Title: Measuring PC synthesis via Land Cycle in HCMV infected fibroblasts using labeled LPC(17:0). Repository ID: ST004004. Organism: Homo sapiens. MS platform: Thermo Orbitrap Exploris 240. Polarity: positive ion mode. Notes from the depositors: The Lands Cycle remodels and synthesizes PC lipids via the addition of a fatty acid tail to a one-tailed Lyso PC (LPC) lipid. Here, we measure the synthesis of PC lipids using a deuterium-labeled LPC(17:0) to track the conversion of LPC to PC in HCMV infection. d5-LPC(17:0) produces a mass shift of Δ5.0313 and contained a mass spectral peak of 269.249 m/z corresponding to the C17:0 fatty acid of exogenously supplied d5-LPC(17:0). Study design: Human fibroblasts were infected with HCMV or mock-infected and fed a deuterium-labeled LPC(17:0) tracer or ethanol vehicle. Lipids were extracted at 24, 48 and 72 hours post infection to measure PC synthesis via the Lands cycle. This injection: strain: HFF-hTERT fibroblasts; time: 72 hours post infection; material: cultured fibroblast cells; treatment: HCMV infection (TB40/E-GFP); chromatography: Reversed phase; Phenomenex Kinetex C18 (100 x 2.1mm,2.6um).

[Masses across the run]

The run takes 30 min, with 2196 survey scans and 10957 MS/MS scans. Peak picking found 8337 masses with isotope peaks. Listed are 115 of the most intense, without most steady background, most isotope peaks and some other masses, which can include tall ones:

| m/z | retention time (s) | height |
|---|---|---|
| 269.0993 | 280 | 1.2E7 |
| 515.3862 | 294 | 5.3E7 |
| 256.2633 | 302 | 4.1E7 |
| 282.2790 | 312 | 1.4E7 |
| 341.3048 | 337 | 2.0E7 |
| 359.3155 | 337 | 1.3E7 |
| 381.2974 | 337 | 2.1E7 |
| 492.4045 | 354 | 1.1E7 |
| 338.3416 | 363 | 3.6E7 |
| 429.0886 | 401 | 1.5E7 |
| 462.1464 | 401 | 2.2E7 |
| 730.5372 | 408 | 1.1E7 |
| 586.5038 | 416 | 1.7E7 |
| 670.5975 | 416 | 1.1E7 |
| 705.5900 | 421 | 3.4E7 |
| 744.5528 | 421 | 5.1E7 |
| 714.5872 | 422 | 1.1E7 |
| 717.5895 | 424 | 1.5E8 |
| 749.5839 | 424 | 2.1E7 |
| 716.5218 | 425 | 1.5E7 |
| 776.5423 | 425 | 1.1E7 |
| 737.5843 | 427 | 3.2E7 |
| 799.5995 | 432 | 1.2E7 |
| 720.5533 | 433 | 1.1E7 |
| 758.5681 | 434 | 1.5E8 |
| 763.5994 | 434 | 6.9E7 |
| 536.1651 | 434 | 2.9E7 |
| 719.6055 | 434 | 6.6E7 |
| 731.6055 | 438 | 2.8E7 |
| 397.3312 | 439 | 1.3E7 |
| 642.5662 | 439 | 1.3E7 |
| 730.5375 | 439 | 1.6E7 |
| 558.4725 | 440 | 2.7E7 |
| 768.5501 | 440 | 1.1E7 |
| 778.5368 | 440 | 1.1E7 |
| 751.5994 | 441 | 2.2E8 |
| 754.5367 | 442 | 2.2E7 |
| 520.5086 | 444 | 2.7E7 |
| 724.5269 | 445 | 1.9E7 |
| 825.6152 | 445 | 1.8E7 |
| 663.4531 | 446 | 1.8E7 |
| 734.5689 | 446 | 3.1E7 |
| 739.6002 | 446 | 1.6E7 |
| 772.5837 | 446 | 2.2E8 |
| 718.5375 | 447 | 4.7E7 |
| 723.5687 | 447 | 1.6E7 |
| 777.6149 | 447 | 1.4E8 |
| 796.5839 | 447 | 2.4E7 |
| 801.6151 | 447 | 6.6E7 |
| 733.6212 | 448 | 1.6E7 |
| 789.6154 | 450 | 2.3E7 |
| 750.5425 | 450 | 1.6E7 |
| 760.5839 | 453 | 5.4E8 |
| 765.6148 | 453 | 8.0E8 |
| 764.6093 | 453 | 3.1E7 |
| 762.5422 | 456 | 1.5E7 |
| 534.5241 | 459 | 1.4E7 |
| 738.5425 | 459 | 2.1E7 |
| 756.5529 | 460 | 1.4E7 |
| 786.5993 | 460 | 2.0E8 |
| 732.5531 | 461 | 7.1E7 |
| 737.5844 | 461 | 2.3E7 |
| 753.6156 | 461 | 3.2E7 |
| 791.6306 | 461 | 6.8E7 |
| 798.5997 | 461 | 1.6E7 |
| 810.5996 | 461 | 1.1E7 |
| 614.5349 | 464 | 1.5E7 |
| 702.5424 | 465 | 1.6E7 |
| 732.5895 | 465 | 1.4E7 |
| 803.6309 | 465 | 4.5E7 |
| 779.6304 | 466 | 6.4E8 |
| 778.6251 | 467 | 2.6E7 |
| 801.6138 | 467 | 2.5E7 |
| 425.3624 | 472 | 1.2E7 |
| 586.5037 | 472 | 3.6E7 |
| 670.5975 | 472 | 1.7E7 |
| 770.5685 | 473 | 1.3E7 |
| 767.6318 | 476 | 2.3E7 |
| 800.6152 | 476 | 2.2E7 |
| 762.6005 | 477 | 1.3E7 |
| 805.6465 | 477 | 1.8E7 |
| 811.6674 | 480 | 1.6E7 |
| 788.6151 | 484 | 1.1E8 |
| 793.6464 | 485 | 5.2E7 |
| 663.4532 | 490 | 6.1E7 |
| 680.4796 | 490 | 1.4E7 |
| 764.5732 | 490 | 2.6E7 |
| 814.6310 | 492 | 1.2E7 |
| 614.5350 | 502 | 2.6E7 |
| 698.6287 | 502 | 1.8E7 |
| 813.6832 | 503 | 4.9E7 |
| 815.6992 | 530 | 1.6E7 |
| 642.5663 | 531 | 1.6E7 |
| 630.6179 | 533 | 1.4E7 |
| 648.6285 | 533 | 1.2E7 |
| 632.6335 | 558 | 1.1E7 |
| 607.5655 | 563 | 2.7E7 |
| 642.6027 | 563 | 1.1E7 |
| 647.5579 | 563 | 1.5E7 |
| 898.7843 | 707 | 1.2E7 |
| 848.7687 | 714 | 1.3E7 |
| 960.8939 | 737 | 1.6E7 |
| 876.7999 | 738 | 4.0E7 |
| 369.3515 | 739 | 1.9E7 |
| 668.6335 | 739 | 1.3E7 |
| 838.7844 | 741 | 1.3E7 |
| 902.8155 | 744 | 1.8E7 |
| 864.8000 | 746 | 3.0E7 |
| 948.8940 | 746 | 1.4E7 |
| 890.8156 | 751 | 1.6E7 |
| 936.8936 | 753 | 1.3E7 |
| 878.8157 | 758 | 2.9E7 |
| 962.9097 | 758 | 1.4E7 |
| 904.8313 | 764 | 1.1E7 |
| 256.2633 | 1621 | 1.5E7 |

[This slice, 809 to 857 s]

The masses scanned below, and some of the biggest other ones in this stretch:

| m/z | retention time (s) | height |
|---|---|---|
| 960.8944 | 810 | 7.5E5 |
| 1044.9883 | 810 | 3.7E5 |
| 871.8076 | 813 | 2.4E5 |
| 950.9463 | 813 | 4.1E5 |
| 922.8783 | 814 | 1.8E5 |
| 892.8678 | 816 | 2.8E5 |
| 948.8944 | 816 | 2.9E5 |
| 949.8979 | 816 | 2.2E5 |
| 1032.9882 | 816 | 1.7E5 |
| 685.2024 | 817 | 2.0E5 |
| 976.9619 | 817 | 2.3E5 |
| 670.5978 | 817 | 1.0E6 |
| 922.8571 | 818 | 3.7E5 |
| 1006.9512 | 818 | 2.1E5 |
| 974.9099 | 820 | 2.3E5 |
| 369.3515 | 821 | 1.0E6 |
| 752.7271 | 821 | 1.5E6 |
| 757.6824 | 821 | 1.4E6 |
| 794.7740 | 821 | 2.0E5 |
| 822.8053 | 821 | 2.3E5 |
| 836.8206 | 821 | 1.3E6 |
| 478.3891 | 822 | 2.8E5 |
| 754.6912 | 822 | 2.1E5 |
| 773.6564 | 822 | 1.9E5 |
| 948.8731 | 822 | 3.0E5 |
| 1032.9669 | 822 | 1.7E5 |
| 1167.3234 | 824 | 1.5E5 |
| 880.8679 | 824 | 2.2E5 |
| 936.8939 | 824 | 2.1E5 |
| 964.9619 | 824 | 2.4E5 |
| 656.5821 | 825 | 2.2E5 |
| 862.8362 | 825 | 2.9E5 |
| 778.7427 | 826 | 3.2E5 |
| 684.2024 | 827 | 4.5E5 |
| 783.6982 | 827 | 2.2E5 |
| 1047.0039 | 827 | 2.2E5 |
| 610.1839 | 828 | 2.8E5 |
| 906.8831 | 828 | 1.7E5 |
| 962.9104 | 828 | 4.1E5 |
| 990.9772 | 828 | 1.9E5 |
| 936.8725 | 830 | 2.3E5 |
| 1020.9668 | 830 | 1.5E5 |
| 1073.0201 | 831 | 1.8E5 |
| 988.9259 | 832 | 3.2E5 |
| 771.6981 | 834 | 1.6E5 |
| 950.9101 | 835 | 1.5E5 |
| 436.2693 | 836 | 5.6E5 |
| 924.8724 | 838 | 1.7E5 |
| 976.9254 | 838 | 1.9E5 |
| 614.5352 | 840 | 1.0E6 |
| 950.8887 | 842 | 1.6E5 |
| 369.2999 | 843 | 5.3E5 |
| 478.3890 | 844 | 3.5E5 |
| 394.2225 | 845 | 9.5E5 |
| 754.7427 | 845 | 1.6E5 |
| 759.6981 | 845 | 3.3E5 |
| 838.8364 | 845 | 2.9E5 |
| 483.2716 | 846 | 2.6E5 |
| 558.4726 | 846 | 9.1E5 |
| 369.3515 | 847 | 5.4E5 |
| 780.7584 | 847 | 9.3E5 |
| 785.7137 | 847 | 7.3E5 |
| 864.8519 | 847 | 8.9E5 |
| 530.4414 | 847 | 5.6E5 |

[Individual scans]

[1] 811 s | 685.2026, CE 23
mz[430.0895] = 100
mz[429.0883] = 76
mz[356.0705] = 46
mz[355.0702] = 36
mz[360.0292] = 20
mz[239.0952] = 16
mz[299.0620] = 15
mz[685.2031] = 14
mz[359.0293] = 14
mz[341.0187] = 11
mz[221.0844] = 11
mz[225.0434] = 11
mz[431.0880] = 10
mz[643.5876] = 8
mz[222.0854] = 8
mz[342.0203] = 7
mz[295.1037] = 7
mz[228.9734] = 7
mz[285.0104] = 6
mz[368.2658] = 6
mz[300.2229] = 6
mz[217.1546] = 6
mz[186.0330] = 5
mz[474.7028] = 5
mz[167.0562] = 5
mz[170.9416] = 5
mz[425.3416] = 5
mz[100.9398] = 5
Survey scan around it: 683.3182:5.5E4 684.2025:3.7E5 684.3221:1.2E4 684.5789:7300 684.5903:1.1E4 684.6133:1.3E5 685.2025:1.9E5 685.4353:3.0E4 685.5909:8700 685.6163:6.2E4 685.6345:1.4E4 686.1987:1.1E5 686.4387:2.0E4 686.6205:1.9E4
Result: Reads as siloxane background ion. (p = 0.95) The spectrum may be mixed.

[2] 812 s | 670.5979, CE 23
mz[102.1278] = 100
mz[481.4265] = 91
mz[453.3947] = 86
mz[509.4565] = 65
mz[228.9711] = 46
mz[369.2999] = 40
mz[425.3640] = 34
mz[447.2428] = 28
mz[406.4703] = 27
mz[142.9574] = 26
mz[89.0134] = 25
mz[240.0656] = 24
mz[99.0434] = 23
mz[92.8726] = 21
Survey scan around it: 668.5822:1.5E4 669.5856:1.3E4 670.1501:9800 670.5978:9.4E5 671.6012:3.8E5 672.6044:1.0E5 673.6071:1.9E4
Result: Ion formula C40H80NO6+; adduct and structure open.

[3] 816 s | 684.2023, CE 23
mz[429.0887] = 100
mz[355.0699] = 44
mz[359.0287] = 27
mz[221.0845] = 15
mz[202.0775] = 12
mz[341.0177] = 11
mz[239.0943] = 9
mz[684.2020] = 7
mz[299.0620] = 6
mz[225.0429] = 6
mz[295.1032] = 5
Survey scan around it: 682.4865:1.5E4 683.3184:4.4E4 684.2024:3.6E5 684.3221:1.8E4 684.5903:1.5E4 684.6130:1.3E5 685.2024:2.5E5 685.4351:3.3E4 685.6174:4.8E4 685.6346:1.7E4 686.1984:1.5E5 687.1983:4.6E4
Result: Reads as siloxane background ion. (p = 0.95)

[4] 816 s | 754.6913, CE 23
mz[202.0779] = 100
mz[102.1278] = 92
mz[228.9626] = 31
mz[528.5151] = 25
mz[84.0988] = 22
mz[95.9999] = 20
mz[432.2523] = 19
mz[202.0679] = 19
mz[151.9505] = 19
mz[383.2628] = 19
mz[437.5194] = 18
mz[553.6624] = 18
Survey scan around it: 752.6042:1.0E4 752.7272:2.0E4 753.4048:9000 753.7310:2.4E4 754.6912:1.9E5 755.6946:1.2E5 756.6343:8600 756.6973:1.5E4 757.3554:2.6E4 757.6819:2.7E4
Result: Ion formula probably C46H92NO6+.

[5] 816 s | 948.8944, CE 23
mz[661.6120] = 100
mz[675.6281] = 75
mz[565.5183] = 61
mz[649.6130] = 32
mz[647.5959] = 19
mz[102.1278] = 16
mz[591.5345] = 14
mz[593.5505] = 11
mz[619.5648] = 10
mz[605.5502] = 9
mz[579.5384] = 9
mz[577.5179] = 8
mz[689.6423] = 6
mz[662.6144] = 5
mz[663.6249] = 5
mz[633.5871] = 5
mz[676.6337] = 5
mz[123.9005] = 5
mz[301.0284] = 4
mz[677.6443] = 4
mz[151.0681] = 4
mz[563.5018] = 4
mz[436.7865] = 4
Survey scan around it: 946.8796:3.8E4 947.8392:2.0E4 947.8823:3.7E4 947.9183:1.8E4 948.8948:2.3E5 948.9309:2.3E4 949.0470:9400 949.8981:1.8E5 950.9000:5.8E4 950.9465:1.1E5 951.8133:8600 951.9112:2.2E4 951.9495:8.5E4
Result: Ion formula C60H118NO6+; adduct and structure open. (p = 0.99).
Peak formulas, by exact mass:
  563.5018 = C36H67O4+
  565.5183 = C36H69O4+
  577.5179 = C37H69O4+
  591.5345 = C38H71O4+
  593.5505 = C38H73O4+
  605.5502 = C39H73O4+
  619.5648 = C40H75O4+
  647.5959 = C42H79O4+
  649.6130 = C42H81O4+
  661.6120 = C43H81O4+
  675.6281 = C44H83O4+
  677.6443 = C44H85O4+
  689.6423 = C45H85O4+

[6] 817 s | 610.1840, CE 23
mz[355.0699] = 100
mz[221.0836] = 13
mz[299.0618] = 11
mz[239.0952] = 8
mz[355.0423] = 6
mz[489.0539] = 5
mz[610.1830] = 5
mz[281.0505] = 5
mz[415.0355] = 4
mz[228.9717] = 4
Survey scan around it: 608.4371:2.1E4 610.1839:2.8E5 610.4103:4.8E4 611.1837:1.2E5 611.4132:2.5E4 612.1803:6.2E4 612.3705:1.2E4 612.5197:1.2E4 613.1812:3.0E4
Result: Reads as siloxane background ion. (p = 0.95)

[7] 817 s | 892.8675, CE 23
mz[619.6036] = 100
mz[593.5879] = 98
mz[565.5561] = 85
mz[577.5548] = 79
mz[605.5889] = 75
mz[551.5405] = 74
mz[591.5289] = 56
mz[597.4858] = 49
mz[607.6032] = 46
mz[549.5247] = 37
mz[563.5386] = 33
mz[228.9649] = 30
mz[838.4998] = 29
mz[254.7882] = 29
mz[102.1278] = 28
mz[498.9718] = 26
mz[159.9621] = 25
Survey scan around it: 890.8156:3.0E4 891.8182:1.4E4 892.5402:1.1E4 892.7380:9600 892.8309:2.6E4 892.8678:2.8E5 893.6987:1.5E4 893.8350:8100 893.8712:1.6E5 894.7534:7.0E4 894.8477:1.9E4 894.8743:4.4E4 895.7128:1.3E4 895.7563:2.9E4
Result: Ion formula C57H114NO5+; adduct and structure open. (p = 1.00).
Peak formulas, by exact mass:
  549.5247 = C36H69O3+
  551.5405 = C36H71O3+
  563.5386 = C37H71O3+
  565.5561 = C37H73O3+
  577.5548 = C38H73O3+
  593.5879 = C39H77O3+
  607.6032 = C40H79O3+
  619.6036 = C41H79O3+

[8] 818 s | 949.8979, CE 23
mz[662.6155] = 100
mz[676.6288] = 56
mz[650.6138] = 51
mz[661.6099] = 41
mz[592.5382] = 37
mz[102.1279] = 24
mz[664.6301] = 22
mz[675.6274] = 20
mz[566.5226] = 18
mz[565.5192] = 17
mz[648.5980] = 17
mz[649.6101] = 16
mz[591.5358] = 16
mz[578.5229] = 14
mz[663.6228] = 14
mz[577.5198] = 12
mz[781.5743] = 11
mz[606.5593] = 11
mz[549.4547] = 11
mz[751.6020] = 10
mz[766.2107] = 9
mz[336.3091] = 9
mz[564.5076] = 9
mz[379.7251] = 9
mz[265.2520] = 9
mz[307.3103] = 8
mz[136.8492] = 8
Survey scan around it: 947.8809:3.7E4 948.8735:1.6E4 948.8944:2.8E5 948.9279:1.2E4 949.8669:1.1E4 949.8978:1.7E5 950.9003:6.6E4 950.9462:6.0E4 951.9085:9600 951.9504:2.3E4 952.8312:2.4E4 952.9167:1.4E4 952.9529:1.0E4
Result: Ion formula C60H118NO6+; adduct and structure open. The selected precursor is its M+1 isotope peak.

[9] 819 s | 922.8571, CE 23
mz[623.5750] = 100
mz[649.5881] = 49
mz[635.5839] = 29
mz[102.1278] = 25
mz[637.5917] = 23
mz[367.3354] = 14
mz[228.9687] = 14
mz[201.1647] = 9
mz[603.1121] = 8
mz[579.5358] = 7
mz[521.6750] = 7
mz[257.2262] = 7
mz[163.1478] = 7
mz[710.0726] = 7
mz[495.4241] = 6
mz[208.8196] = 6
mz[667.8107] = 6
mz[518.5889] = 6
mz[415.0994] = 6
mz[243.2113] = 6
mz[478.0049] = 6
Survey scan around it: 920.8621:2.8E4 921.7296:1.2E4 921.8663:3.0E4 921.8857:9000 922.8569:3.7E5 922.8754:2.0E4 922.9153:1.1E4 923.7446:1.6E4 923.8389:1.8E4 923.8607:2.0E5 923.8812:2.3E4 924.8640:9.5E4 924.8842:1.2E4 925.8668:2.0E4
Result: No confident formula. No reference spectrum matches.

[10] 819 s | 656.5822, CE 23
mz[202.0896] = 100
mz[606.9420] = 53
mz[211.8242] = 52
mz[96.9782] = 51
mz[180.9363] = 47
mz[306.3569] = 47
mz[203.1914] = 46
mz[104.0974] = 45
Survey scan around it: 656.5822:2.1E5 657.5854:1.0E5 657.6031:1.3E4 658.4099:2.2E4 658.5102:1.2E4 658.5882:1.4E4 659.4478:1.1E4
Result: Ion formula probably C39H78NO6+. A better scan would help confirm this. Some main peaks are unassigned, so the spectrum may be mixed.

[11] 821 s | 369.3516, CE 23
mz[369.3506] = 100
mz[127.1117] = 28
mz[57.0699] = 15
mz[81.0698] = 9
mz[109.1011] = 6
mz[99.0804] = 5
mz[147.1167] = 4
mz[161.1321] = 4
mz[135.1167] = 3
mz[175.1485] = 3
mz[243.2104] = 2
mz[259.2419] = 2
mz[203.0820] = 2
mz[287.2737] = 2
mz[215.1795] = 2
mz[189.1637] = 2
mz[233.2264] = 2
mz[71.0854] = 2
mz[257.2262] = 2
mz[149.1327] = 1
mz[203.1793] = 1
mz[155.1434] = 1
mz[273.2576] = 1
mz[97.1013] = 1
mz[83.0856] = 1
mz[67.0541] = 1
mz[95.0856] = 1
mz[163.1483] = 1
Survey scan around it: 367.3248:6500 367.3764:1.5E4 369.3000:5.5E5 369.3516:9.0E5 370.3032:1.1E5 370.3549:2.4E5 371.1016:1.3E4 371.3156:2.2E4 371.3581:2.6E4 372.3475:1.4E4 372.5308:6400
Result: Ion formula C27H45+; adduct and structure open. (p = 1.00).
Peak formulas, by exact mass:
  57.0699 = C4H9+
  67.0541 = C5H7+
  71.0854 = C5H11+
  81.0698 = C6H9+
  83.0856 = C6H11+
  95.0856 = C7H11+
  97.1013 = C7H13+
  109.1011 = C8H13+
  135.1167 = C10H15+
  147.1167 = C11H15+
  149.1327 = C11H17+
  161.1321 = C12H17+
  163.1483 = C12H19+
  175.1485 = C13H19+
  189.1637 = C14H21+
  203.1793 = C15H23+
  215.1795 = C16H23+
  233.2264 = C17H29+
  243.2104 = C18H27+
  257.2262 = C19H29+
  259.2419 = C19H31+
  273.2576 = C20H33+ (loss of C7H12)
  287.2737 = C21H35+ (loss of C6H10)
  369.3506 = C27H45+ precursor

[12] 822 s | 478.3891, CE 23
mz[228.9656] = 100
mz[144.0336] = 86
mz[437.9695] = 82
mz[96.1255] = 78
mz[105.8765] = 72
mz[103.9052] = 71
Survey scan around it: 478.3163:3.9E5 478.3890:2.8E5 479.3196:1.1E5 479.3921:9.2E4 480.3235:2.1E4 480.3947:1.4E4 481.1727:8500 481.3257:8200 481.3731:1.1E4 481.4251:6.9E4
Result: Ion formula probably C29H52NO4+. A better scan would help confirm this. Some main peaks are unassigned, so the spectrum may be mixed. The spectrum may be mixed.

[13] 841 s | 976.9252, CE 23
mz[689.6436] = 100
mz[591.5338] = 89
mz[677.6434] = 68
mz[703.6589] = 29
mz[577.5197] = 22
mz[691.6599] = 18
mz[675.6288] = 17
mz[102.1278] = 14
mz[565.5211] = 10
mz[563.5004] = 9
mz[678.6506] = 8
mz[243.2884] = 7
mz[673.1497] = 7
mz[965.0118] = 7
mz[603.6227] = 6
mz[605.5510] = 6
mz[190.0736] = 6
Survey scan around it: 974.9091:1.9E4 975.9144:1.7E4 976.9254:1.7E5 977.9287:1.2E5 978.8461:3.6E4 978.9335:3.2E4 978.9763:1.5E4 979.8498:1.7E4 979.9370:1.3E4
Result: Ion formula C62H122NO6+; adduct and structure open. (p = 0.99). Class: Glycerolipids.
Peak formulas, by exact mass:
  577.5197 = C37H69O4+
  591.5338 = C38H71O4+
  605.5510 = C39H73O4+
  675.6288 = C44H83O4+
  677.6434 = C44H85O4+
  689.6436 = C45H85O4+
  691.6599 = C45H87O4+
  703.6589 = C46H87O4+

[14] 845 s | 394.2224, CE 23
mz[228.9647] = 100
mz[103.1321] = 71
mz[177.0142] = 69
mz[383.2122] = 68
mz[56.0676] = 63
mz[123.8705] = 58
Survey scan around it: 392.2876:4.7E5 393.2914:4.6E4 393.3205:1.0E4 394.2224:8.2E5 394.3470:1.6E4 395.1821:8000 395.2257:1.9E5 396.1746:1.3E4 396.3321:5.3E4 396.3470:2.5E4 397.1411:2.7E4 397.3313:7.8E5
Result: Ion formula probably C21H32NO6+. A better scan would help confirm this.

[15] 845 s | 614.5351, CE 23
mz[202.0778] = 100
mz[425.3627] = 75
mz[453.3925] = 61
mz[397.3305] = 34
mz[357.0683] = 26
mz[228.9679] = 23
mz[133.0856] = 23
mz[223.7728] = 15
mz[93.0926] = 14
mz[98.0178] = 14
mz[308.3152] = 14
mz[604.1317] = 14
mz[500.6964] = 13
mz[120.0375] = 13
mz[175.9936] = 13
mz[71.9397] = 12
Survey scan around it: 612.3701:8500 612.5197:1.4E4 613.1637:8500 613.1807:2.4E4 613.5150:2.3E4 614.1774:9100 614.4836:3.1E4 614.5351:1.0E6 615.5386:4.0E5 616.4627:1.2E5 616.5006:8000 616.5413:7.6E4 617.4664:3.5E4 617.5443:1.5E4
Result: Ion formula probably C36H72NO6+. A better scan would help confirm this.

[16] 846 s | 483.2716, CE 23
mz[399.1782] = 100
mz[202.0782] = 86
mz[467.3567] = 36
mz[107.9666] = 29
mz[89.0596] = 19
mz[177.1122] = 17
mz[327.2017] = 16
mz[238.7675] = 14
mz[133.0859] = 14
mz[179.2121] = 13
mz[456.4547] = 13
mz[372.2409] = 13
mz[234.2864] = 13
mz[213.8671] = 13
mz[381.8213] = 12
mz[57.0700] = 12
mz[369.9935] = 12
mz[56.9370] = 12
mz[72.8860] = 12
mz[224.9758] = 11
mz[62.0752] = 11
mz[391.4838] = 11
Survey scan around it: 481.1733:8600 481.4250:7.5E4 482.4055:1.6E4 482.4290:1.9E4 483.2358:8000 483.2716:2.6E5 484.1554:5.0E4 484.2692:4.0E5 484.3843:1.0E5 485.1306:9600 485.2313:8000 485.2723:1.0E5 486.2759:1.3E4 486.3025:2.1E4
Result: No confident formula. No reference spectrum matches.

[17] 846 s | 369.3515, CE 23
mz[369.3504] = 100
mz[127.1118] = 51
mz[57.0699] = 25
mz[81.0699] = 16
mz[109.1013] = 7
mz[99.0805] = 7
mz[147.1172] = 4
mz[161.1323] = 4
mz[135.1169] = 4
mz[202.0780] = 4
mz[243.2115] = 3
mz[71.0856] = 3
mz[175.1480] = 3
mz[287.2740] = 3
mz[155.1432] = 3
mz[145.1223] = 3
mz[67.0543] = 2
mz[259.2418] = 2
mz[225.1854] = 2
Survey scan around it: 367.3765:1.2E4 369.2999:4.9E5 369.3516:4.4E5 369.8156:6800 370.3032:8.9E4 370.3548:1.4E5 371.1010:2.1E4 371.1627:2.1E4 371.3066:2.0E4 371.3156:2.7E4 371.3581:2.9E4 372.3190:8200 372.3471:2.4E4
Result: Ion formula C27H45+; adduct and structure open. A better scan would help confirm this. The spectrum may be mixed.

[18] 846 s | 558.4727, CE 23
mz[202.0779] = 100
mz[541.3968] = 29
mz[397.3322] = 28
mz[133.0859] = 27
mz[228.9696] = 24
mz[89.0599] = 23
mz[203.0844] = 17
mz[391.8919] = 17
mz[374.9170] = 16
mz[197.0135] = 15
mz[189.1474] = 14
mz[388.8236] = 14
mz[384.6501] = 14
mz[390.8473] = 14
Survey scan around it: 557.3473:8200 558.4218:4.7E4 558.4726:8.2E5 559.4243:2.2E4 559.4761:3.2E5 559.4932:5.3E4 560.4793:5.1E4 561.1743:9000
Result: Ion formula C32H64NO6+; adduct and structure open. A better scan would help confirm this.

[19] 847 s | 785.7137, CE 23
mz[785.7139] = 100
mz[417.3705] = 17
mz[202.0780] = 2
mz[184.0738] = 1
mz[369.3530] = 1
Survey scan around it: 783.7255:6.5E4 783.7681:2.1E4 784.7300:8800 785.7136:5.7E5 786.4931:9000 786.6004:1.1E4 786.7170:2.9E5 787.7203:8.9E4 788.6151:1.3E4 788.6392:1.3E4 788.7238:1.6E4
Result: Tentatively the lipid CE 26:1 (C53H94O2, [M+Na]+). This ion alone may not settle the call. (p = 0.55).
Peak formulas, by exact mass:
  417.3705 = C26H50NaO2+
  785.7139 = C53H94NaO2+ precursor

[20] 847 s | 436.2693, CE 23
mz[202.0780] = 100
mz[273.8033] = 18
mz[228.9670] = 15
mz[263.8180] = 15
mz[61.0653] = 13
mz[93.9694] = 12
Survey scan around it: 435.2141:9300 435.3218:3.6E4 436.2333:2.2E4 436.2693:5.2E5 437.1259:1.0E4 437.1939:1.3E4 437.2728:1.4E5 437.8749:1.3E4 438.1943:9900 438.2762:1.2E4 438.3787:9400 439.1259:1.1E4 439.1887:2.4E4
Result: Ranked ion formulas (unconfirmed): C24H38NO6+, score 0.18. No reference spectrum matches.

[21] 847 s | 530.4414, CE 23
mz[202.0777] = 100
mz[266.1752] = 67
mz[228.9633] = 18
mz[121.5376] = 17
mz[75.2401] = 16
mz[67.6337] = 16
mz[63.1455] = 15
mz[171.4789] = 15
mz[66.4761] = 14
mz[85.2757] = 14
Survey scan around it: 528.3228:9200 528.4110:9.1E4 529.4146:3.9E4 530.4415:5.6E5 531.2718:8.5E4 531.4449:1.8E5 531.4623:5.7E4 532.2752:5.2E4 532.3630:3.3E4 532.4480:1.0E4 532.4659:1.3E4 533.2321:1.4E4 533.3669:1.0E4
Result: Ion formula C30H60NO6+; adduct and structure open. A better scan would help confirm this.

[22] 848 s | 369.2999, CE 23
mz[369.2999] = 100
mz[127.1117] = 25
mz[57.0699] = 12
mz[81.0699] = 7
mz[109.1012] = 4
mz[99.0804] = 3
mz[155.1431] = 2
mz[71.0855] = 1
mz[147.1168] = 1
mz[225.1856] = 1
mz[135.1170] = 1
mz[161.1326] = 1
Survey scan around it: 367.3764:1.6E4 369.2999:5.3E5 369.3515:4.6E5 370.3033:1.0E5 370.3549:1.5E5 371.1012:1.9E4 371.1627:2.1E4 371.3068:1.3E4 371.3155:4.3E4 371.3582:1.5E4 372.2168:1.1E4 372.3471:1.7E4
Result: Ion formula probably C22H41O4+.
Peak formulas, by exact mass:
  57.0699 = C4H9+
  71.0855 = C5H11+
  81.0699 = C6H9+
  99.0804 = C6H11O+
  109.1012 = C8H13+
  127.1117 = C8H15O+
  135.1170 = C10H15+
  147.1168 = C11H15+
  155.1431 = C10H19O+
  161.1326 = C12H17+
  225.1856 = C14H25O2+
  369.2999 = C22H41O4+ precursor

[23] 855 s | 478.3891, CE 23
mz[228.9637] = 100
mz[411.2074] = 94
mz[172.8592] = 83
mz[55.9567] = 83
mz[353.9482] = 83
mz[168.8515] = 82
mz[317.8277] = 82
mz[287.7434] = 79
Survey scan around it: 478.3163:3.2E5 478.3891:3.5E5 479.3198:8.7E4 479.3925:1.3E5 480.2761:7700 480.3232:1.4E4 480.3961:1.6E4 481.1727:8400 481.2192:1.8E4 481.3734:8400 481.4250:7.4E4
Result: Ion formula probably C29H52NO4+. A better scan would help confirm this. Some main peaks are unassigned, so the spectrum may be mixed.

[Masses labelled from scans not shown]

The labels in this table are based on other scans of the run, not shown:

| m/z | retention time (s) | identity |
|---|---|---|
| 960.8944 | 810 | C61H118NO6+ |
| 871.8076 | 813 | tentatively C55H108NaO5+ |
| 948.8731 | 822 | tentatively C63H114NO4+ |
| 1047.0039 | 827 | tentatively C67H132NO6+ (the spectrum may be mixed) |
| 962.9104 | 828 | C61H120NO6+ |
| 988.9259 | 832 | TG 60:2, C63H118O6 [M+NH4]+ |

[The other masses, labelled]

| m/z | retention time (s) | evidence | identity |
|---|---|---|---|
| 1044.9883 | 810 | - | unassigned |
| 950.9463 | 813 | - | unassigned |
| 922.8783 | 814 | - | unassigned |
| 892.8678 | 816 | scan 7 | C57H114NO5+ |
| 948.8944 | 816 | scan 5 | C60H118NO6+ |
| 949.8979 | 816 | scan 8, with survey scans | probably an isotope peak of 948.8944 |
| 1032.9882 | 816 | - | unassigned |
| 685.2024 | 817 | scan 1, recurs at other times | probably a siloxane background ion (perhaps background, or a peak's tail) |
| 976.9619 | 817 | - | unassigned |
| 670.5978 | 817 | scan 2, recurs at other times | probably C40H80NO6+ (perhaps background, or a peak's tail) |
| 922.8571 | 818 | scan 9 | unassigned |
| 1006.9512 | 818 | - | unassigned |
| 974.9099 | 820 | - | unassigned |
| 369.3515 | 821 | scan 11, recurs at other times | C27H45+ (perhaps background, or a peak's tail) |
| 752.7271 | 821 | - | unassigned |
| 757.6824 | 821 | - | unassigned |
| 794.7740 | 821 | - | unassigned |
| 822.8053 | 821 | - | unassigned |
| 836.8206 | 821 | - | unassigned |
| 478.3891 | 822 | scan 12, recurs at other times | tentatively C29H52NO4+ (the spectrum may be mixed) (perhaps background, or a peak's tail) |
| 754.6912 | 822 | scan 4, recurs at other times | tentatively C46H92NO6+ (perhaps background, or a peak's tail) |
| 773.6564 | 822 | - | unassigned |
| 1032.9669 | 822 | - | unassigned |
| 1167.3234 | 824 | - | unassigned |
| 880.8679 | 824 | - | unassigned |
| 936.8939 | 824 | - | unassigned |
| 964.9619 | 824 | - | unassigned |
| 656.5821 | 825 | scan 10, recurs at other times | tentatively C39H78NO6+ (the spectrum may be mixed) (perhaps background, or a peak's tail) |
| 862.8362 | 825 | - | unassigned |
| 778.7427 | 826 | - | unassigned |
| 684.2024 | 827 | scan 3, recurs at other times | probably a siloxane background ion (perhaps background, or a peak's tail) |
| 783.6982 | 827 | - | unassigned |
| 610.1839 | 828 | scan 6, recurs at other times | probably a siloxane background ion (perhaps background, or a peak's tail) |
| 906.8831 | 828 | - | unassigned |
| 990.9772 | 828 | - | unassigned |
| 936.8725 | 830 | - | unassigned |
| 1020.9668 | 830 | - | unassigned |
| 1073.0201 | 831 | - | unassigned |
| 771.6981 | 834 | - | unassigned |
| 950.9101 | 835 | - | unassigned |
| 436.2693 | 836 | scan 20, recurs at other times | unassigned (perhaps background, or a peak's tail) |
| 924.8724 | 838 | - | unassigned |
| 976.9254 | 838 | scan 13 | C62H122NO6+ |
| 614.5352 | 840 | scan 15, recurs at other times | tentatively C36H72NO6+ (perhaps background, or a peak's tail) |
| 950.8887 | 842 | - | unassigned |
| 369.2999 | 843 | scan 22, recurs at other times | tentatively C22H41O4+ (perhaps background, or a peak's tail) |
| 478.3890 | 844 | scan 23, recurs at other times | tentatively C29H52NO4+ (the spectrum may be mixed) (perhaps background, or a peak's tail) |
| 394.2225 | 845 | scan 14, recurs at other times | tentatively C21H32NO6+ (perhaps background, or a peak's tail) |
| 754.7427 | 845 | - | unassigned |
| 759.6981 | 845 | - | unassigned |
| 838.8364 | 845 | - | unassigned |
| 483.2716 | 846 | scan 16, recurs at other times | unassigned (perhaps background, or a peak's tail) |
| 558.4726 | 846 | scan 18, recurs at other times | probably C32H64NO6+ (perhaps background, or a peak's tail) |
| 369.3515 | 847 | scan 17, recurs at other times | probably C27H45+ (the spectrum may be mixed) (perhaps background, or a peak's tail) |
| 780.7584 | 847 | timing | probably [M+NH4]+ of the molecule that gives 785.7137 (tentatively CE 26:1) |
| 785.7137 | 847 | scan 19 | tentatively CE 26:1, C53H94O2 [M+Na]+ |
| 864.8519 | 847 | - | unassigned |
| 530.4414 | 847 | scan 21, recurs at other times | probably C30H60NO6+ (perhaps background, or a peak's tail) |

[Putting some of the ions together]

- At 847 s, 2 masses probably come from one molecule, tentatively CE 26:1 (C53H94O2): 785.7137 [M+Na]+ and 780.7584 [M+NH4]+.